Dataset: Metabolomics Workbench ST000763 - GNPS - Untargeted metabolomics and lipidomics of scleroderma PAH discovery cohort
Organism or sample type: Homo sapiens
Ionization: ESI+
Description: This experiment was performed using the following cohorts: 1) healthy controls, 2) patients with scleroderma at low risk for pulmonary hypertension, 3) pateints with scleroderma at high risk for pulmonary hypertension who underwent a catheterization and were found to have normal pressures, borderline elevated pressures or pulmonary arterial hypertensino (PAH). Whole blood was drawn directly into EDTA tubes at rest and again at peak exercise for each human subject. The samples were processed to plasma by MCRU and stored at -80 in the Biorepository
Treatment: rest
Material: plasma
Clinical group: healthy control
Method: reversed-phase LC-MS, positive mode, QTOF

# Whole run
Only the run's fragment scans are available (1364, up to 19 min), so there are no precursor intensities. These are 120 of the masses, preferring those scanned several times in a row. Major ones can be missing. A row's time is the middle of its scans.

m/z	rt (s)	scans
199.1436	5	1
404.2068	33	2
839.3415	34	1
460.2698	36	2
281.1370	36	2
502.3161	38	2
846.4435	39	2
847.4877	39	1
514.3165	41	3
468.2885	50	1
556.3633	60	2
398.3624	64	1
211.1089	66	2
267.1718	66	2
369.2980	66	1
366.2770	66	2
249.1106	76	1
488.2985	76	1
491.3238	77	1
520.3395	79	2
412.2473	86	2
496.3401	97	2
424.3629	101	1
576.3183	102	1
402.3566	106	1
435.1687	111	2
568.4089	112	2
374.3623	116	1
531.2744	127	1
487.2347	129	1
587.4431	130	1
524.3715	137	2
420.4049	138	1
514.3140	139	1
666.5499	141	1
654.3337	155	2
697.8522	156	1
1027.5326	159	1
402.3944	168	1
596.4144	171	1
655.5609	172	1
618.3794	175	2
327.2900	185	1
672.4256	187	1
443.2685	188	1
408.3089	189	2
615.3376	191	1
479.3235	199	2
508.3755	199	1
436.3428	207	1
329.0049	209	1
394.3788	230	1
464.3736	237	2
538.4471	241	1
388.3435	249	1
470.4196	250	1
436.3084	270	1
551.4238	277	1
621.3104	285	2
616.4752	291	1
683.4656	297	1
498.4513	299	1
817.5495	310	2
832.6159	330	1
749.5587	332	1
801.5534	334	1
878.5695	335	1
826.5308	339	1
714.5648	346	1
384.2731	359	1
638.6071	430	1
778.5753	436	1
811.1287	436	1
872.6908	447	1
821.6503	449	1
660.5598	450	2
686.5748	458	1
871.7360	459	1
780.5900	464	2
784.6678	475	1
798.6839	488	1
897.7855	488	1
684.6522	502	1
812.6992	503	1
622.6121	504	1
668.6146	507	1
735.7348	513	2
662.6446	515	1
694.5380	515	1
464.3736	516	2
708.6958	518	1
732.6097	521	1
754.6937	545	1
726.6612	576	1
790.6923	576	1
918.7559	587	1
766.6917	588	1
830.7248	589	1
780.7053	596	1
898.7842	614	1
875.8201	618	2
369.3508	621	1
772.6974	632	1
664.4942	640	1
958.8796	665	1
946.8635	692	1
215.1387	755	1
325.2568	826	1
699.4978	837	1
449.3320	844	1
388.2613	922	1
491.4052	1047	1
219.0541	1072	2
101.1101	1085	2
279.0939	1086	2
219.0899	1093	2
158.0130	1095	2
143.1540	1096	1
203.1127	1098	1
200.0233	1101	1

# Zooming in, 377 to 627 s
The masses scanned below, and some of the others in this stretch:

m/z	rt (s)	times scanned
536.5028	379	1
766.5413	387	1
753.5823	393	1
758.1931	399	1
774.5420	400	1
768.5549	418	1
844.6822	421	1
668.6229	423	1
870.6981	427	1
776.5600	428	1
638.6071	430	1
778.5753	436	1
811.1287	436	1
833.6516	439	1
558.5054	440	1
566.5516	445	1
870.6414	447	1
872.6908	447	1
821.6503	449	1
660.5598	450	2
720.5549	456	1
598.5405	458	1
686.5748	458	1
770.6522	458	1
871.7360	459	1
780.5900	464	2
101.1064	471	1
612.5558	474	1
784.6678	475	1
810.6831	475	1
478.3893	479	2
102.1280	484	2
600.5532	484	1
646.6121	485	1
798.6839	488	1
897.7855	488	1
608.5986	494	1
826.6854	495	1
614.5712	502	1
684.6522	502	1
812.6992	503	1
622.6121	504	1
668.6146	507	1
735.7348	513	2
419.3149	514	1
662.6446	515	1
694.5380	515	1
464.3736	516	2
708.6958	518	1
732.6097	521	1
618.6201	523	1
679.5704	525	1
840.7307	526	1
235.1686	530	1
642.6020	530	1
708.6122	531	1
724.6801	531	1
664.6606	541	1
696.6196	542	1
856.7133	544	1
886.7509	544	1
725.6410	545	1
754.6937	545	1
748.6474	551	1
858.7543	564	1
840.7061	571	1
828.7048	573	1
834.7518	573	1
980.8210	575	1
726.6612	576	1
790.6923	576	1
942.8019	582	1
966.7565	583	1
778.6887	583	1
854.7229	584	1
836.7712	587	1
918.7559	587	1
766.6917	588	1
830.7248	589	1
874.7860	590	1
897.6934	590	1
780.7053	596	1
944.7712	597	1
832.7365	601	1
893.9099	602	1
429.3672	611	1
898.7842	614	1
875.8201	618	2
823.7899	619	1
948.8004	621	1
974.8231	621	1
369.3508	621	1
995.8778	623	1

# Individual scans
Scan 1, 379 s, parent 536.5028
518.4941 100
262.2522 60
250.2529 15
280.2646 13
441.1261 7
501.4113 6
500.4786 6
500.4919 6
Likely formula C34H65NO3 ([M+H]+, ion C34H66NO3+). Likely class: Sphingolipids.
Annotated peaks:
  250.2529 C17H32N+
  262.2522 C18H32N+
  280.2646 C18H34NO+
  518.4941 C34H64NO2+ (loss of H2O)

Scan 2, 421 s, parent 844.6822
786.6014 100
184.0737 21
Likely formula C48H94NO8P ([M+H]+, ion C48H95NO8P+). Likely class: Glycerophospholipids.
Annotated peaks:
  184.0737 C5H15NO4P+
  786.6014 C44H85NO8P+ (loss of C4H10)

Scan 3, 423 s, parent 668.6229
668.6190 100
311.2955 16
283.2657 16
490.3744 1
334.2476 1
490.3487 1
Tentative composition C41H82NO5+.
Annotated peaks:
  311.2955 C20H39O2+
  668.6190 precursor

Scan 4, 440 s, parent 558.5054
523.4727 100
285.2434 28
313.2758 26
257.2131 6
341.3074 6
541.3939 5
Tentative composition C33H68NO5+.
Annotated peaks:
  257.2131 C15H29O3+
  285.2434 C17H33O3+
  313.2758 C19H37O3+
  341.3074 C21H41O3+
  523.4727 C33H63O4+ (loss of H2O + NH3)

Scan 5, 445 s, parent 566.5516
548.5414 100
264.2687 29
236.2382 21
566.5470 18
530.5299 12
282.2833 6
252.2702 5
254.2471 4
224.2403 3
Ion formula C36H72NO3+; adduct and structure open. Likely class: Sphingolipids.
Annotated peaks:
  236.2382 C16H30N+
  252.2702 C17H34N+
  264.2687 C18H34N+
  530.5299 C36H68NO+ (loss of 2 H2O)
  548.5414 C36H70NO2+ (loss of H2O)
  566.5470 precursor

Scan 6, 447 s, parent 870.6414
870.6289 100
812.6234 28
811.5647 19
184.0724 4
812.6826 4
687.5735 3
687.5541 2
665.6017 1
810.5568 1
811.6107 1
Tentative composition C50H90NNaO7P+.

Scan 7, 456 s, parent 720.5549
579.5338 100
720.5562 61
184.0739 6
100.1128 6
Ion formula C39H79NO8P+; adduct and structure open. Likely class: Glycerophospholipids.
Annotated peaks:
  100.1128 C6H14N+
  184.0739 C5H15NO4P+
  579.5338 C37H71O4+
  720.5562 precursor

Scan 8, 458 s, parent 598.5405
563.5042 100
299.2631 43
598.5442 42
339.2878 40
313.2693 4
Ion formula C36H72NO5+; adduct and structure open. Likely class: Glycerolipids.
Annotated peaks:
  299.2631 C21H33N+•
  339.2878 C21H39O3+
  563.5042 C36H67O4+ (loss of H2O + NH3)
  598.5442 precursor

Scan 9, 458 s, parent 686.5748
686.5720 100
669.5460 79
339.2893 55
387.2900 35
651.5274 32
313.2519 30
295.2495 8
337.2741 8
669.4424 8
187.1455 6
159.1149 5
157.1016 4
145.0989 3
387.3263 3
Ion formula C43H76NO5+; adduct and structure open. Likely class: Glycerolipids.
Annotated peaks:
  157.1016 C12H13+
  313.2519 C22H33O+
  337.2741 C21H37O3+
  339.2893 C21H39O3+
  387.2900 C25H39O3+
  669.5460 C43H73O5+ (loss of NH3)
  686.5720 precursor

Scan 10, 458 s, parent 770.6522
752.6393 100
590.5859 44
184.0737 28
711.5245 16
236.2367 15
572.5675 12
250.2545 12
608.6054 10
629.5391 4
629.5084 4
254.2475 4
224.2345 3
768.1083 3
Likely formula C45H87NO8 ([M+H]+, ion C45H88NO8+). Likely class: Sphingolipids.
Annotated peaks:
  236.2367 C16H30N+
  250.2545 C17H32N+
  590.5859 C39H76NO2+
  629.5391 C37H73O7+
  752.6393 C45H86NO7+ (loss of H2O)

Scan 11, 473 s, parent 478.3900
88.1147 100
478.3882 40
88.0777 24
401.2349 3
Ion formula C29H52NO4+; adduct and structure open. A better scan would help confirm this. Some main peaks are unassigned, so the spectrum may be mixed.

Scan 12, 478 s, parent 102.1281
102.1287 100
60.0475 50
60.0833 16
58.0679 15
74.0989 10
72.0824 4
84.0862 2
Tentative composition C6H16N+.

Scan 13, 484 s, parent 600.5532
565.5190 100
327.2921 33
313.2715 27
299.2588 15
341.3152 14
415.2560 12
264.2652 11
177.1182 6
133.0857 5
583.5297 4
The ion is best explained as C36H74NO5+.
Annotated peaks:
  299.2588 C18H35O3+
  565.5190 C36H69O4+ (loss of H2O + NH3)

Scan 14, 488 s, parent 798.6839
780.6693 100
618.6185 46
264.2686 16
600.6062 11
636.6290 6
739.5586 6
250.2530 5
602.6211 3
Ion formula C47H92NO8+; adduct and structure open. Likely class: Sphingolipids.
Annotated peaks:
  250.2530 C17H32N+
  264.2686 C18H34N+
  600.6062 C41H78NO+
  618.6185 C41H80NO2+
  636.6290 C41H82NO3+
  780.6693 C47H90NO7+ (loss of H2O)

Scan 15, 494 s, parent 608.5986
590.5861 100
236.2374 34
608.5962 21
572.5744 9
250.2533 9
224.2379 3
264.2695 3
Ion formula C39H78NO3+; adduct and structure open. Likely class: Sphingolipids.
Annotated peaks:
  236.2374 C16H30N+
  250.2533 C17H32N+
  572.5744 C39H74NO+ (loss of 2 H2O)
  590.5861 C39H76NO2+ (loss of H2O)
  608.5962 precursor

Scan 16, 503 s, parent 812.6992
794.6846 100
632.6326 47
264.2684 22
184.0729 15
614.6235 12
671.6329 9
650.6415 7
Ion formula C48H94NO8+; adduct and structure open. Likely class: Sphingolipids.
Annotated peaks:
  264.2684 C18H34N+
  614.6235 C42H80NO+
  632.6326 C42H82NO2+
  671.6329 C45H83O3+
  794.6846 C48H92NO7+ (loss of H2O)

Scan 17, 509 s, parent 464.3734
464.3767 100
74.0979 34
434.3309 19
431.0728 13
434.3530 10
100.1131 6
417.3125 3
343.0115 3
Tentative composition C28H50NO4+. A better scan would help confirm this.

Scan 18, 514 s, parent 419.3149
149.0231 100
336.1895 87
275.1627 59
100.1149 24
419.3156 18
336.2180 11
Likely formula C26H42O4 ([M+H]+, ion C26H43O4+).

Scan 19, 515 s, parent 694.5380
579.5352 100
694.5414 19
Ion formula C39H77KNO6+; adduct and structure open. This ion alone may not settle the call.
Annotated peaks:
  579.5352 C37H71O4+
  694.5414 precursor

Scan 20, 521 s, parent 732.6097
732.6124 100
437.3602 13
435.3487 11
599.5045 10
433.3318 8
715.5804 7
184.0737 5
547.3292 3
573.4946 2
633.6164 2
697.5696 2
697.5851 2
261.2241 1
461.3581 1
Level 4: C45H82NO6+.
Annotated peaks:
  433.3318 C27H45O4+
  435.3487 C27H47O4+
  599.5045 C39H67O4+
  633.6164 C42H81O3+ (loss of C3HNO3)
  732.6124 precursor

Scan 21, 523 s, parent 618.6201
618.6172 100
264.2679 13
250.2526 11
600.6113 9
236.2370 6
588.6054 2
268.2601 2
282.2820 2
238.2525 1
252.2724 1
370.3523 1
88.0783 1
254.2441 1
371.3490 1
[M+H-H2O]+ of Cer 41:1;O2, C41H81NO3 (rule-based lipid annotation).
Annotated peaks:
  236.2370 C16H30N+
  238.2525 C16H32N+
  250.2526 C17H32N+
  264.2679 C18H34N+
  588.6054 C40H78NO+ (loss of CH2O)
  600.6113 C41H78NO+ (loss of H2O)
  618.6172 precursor

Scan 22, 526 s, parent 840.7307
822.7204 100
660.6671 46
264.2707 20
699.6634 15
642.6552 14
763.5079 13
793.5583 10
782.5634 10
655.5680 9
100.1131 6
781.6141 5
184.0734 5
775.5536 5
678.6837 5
Likely formula C50H97NO8 ([M+H]+, ion C50H98NO8+). Likely class: Sphingolipids.
Annotated peaks:
  100.1131 C6H14N+
  264.2707 C18H34N+
  642.6552 C44H84NO+
  660.6671 C44H86NO2+
  699.6634 C47H87O3+
  822.7204 C50H96NO7+ (loss of H2O)

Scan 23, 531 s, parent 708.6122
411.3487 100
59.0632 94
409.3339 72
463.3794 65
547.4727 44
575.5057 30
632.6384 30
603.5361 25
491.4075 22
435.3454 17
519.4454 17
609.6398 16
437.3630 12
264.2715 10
Ion formula C43H82NO6+; adduct and structure open. Likely class: Glycerolipids.
Annotated peaks:
  409.3339 C25H45O4+
  411.3487 C25H47O4+
  435.3454 C27H47O4+
  437.3630 C27H49O4+
  463.3794 C29H51O4+
  491.4075 C31H55O4+
  547.4727 C35H63O4+
  575.5057 C37H67O4+
  603.5361 C39H71O4+

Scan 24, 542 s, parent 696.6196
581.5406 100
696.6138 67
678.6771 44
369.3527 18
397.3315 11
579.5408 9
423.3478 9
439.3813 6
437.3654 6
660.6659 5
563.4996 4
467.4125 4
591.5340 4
Tentative composition C42H82NO6+.
Annotated peaks:
  369.3527 C27H45+
  397.3315 C24H45O4+
  423.3478 C26H47O4+
  437.3654 C27H49O4+
  439.3813 C27H51O4+
  467.4125 C29H55O4+
  696.6138 precursor

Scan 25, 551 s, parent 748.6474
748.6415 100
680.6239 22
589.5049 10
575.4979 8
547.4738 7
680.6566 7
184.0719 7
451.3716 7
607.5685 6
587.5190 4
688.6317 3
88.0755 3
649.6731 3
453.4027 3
Precursor ion composition C46H86NO6+; no structure assigned.
Annotated peaks:
  88.0755 C4H10NO+
  547.4738 C35H63O4+
  589.5049 C37H67NO4+•
  607.5685 C39H75O4+
  680.6239 C42H82NO5+ (loss of C4H4O)
  748.6415 precursor

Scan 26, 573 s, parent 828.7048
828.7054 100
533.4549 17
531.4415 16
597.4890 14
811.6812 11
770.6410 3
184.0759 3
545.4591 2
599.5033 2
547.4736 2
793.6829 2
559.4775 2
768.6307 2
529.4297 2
[M+NH4]+ of TG 49:5, C52H90O6 (rule-based lipid annotation).
Annotated peaks:
  529.4297 C34H57O4+
  531.4415 C34H59O4+
  533.4549 C34H61O4+
  545.4591 C35H61O4+
  547.4736 C35H63O4+
  597.4890 C39H65O4+
  599.5033 C39H67O4+
  770.6410 C49H86O6+•
  811.6812 C52H91O6+ (loss of NH3)
  828.7054 precursor

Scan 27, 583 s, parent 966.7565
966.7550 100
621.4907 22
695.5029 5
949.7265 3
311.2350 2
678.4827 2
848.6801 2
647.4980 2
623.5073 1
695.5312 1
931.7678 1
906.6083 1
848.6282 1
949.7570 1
Lipid: TG 60:13 (C63H96O6, [M+NH4]+).
Annotated peaks:
  621.4907 C41H65O4+
  695.5029 C47H67O4+
  848.6801 C54H90NO6+
  949.7265 C63H97O6+ (loss of NH3)
  966.7550 precursor

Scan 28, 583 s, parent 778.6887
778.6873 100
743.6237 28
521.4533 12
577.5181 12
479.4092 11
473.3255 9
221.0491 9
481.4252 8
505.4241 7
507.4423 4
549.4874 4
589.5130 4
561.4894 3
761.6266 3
Formula only (level 4): ion C48H92NO6+; adduct uncertain.
Annotated peaks:
  479.4092 C30H55O4+
  481.4252 C30H57O4+
  505.4241 C32H57O4+
  507.4423 C32H59O4+
  549.4874 C35H65O4+
  561.4894 C36H65O4+
  577.5181 C37H69O4+
  778.6873 precursor

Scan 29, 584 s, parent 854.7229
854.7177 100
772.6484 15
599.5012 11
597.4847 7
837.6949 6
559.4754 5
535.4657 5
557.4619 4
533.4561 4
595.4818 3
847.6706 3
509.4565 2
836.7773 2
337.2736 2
The ion is best explained as C54H96NO6+.
Annotated peaks:
  337.2736 C21H37O3+
  509.4565 C32H61O4+
  533.4561 C34H61O4+
  559.4754 C36H63O4+
  595.4818 C35H65NO6+•
  599.5012 C39H67O4+
  772.6484 C48H86NO6+ (loss of C6H10)
  837.6949 C54H93O6+ (loss of NH3)
  854.7177 precursor

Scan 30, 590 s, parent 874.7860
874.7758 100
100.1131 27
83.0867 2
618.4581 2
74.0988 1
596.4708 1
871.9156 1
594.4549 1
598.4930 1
Ion formula C55H104NO6+; adduct and structure open. Likely class: Glycerolipids.
Annotated peaks:
  83.0867 C6H11+

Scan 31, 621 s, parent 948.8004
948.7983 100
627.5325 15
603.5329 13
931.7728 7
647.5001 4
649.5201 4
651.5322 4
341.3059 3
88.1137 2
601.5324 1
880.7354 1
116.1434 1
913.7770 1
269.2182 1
Ion formula C61H106NO6+; adduct and structure open. Likely class: Glycerolipids.
Annotated peaks:
  341.3059 C21H41O3+
  601.5324 C43H69O+
  603.5329 C39H71O4+
  627.5325 C41H71O4+
  649.5201 C43H69O4+
  651.5322 C43H71O4+
  880.7354 C56H98NO6+ (loss of C5H8)
  931.7728 C61H103O6+ (loss of NH3)
  948.7983 precursor

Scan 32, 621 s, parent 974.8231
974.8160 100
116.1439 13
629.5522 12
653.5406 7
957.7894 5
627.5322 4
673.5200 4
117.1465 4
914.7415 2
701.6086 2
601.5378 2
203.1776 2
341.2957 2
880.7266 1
Ion formula C63H108NO6+; adduct and structure open. Likely class: Glycerolipids.
Annotated peaks:
  627.5322 C41H71O4+
  629.5522 C41H73O4+
  653.5406 C42H71NO4+•
  673.5200 C45H69O4+
  701.6086 C45H81O5+
  914.7415 C60H98O6+•
  957.7894 C63H105O6+ (loss of NH3)
  974.8160 precursor

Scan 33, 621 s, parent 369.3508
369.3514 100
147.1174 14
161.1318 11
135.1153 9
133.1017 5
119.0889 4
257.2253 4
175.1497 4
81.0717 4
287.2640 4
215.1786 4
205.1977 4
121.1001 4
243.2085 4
Ion formula C27H45+; adduct and structure open. A better scan would help confirm this.

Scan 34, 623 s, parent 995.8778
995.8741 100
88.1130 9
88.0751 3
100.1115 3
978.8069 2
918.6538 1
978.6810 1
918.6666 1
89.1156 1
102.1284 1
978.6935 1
Tentative composition C63H115N2O6+. This ion alone may not settle the call.
Annotated peaks:
  88.0751 C4H10NO+
  88.1130 C5H14N+
  100.1115 C6H14N+
  102.1284 C6H16N+
  995.8741 precursor

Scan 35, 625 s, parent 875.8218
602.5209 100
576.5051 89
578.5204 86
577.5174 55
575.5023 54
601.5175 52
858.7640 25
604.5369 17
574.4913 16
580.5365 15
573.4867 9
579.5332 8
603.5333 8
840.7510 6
Tentative composition C55H107N2O5+. This ion alone may not settle the call.

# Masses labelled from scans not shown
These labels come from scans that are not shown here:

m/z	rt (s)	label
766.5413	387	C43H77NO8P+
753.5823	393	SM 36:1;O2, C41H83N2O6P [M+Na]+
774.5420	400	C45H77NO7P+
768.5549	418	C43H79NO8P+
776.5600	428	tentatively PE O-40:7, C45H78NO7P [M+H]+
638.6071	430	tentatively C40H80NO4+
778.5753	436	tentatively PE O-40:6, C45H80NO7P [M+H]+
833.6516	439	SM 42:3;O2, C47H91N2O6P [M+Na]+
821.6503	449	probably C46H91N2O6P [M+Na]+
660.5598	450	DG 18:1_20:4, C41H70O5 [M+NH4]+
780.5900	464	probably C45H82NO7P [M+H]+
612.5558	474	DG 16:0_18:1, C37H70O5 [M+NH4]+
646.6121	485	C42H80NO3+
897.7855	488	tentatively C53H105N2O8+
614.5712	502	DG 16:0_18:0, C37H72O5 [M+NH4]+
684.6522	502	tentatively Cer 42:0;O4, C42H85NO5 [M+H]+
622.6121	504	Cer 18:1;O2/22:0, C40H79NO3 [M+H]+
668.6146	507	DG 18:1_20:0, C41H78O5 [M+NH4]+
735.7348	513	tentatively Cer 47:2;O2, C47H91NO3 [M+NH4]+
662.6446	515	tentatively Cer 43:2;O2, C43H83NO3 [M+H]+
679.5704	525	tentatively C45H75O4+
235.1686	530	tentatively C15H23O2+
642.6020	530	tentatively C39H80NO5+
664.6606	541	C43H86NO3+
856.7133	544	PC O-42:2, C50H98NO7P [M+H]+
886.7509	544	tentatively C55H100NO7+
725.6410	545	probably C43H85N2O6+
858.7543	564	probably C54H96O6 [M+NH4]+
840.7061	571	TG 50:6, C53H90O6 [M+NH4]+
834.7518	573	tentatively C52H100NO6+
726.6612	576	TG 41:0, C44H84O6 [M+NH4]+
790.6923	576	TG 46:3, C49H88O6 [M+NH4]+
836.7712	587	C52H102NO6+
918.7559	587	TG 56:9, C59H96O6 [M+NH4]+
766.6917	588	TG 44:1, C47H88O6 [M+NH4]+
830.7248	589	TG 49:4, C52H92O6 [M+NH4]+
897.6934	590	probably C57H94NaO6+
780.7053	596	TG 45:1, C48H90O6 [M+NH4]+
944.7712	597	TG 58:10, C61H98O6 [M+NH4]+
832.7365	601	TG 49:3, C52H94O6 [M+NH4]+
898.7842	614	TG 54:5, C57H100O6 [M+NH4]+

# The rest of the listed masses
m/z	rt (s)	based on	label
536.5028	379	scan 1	probably C34H65NO3 [M+H]+
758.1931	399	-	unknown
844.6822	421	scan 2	probably C48H94NO8P [M+H]+
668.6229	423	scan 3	tentatively C41H82NO5+
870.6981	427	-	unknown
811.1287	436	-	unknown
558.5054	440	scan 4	tentatively C33H68NO5+
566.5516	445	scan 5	C36H72NO3+
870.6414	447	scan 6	tentatively C50H90NNaO7P+
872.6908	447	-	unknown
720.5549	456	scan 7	C39H79NO8P+
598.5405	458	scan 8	C36H72NO5+
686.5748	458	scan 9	C43H76NO5+
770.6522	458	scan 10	probably C45H87NO8 [M+H]+
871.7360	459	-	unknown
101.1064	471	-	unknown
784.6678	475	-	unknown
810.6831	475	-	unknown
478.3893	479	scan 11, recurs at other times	probably C29H52NO4+ (the spectrum may be mixed) (perhaps background, or a peak's tail)
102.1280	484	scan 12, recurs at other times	tentatively C6H16N+ (perhaps background, or a peak's tail)
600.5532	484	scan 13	C36H74NO5+
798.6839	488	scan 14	C47H92NO8+
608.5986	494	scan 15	C39H78NO3+
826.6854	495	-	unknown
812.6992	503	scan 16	C48H94NO8+
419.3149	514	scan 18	probably C26H42O4 [M+H]+
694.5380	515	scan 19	probably C39H77KNO6+
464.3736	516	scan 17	tentatively C28H50NO4+
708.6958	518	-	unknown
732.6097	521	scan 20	C45H82NO6+
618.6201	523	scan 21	Cer 41:1;O2, C41H81NO3 [M+H-H2O]+
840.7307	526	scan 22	probably C50H97NO8 [M+H]+
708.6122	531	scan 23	C43H82NO6+
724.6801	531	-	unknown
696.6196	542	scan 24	tentatively C42H82NO6+
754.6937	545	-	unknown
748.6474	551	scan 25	C46H86NO6+
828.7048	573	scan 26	TG 49:5, C52H90O6 [M+NH4]+
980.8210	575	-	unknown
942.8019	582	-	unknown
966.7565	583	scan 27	TG 60:13, C63H96O6 [M+NH4]+
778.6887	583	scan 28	C48H92NO6+
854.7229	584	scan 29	C54H96NO6+
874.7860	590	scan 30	C55H104NO6+
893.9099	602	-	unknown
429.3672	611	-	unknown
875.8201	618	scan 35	tentatively C55H107N2O5+
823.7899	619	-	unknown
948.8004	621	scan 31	C61H106NO6+
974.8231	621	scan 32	C63H108NO6+
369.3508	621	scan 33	probably C27H45+
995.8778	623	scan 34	tentatively C63H115N2O6+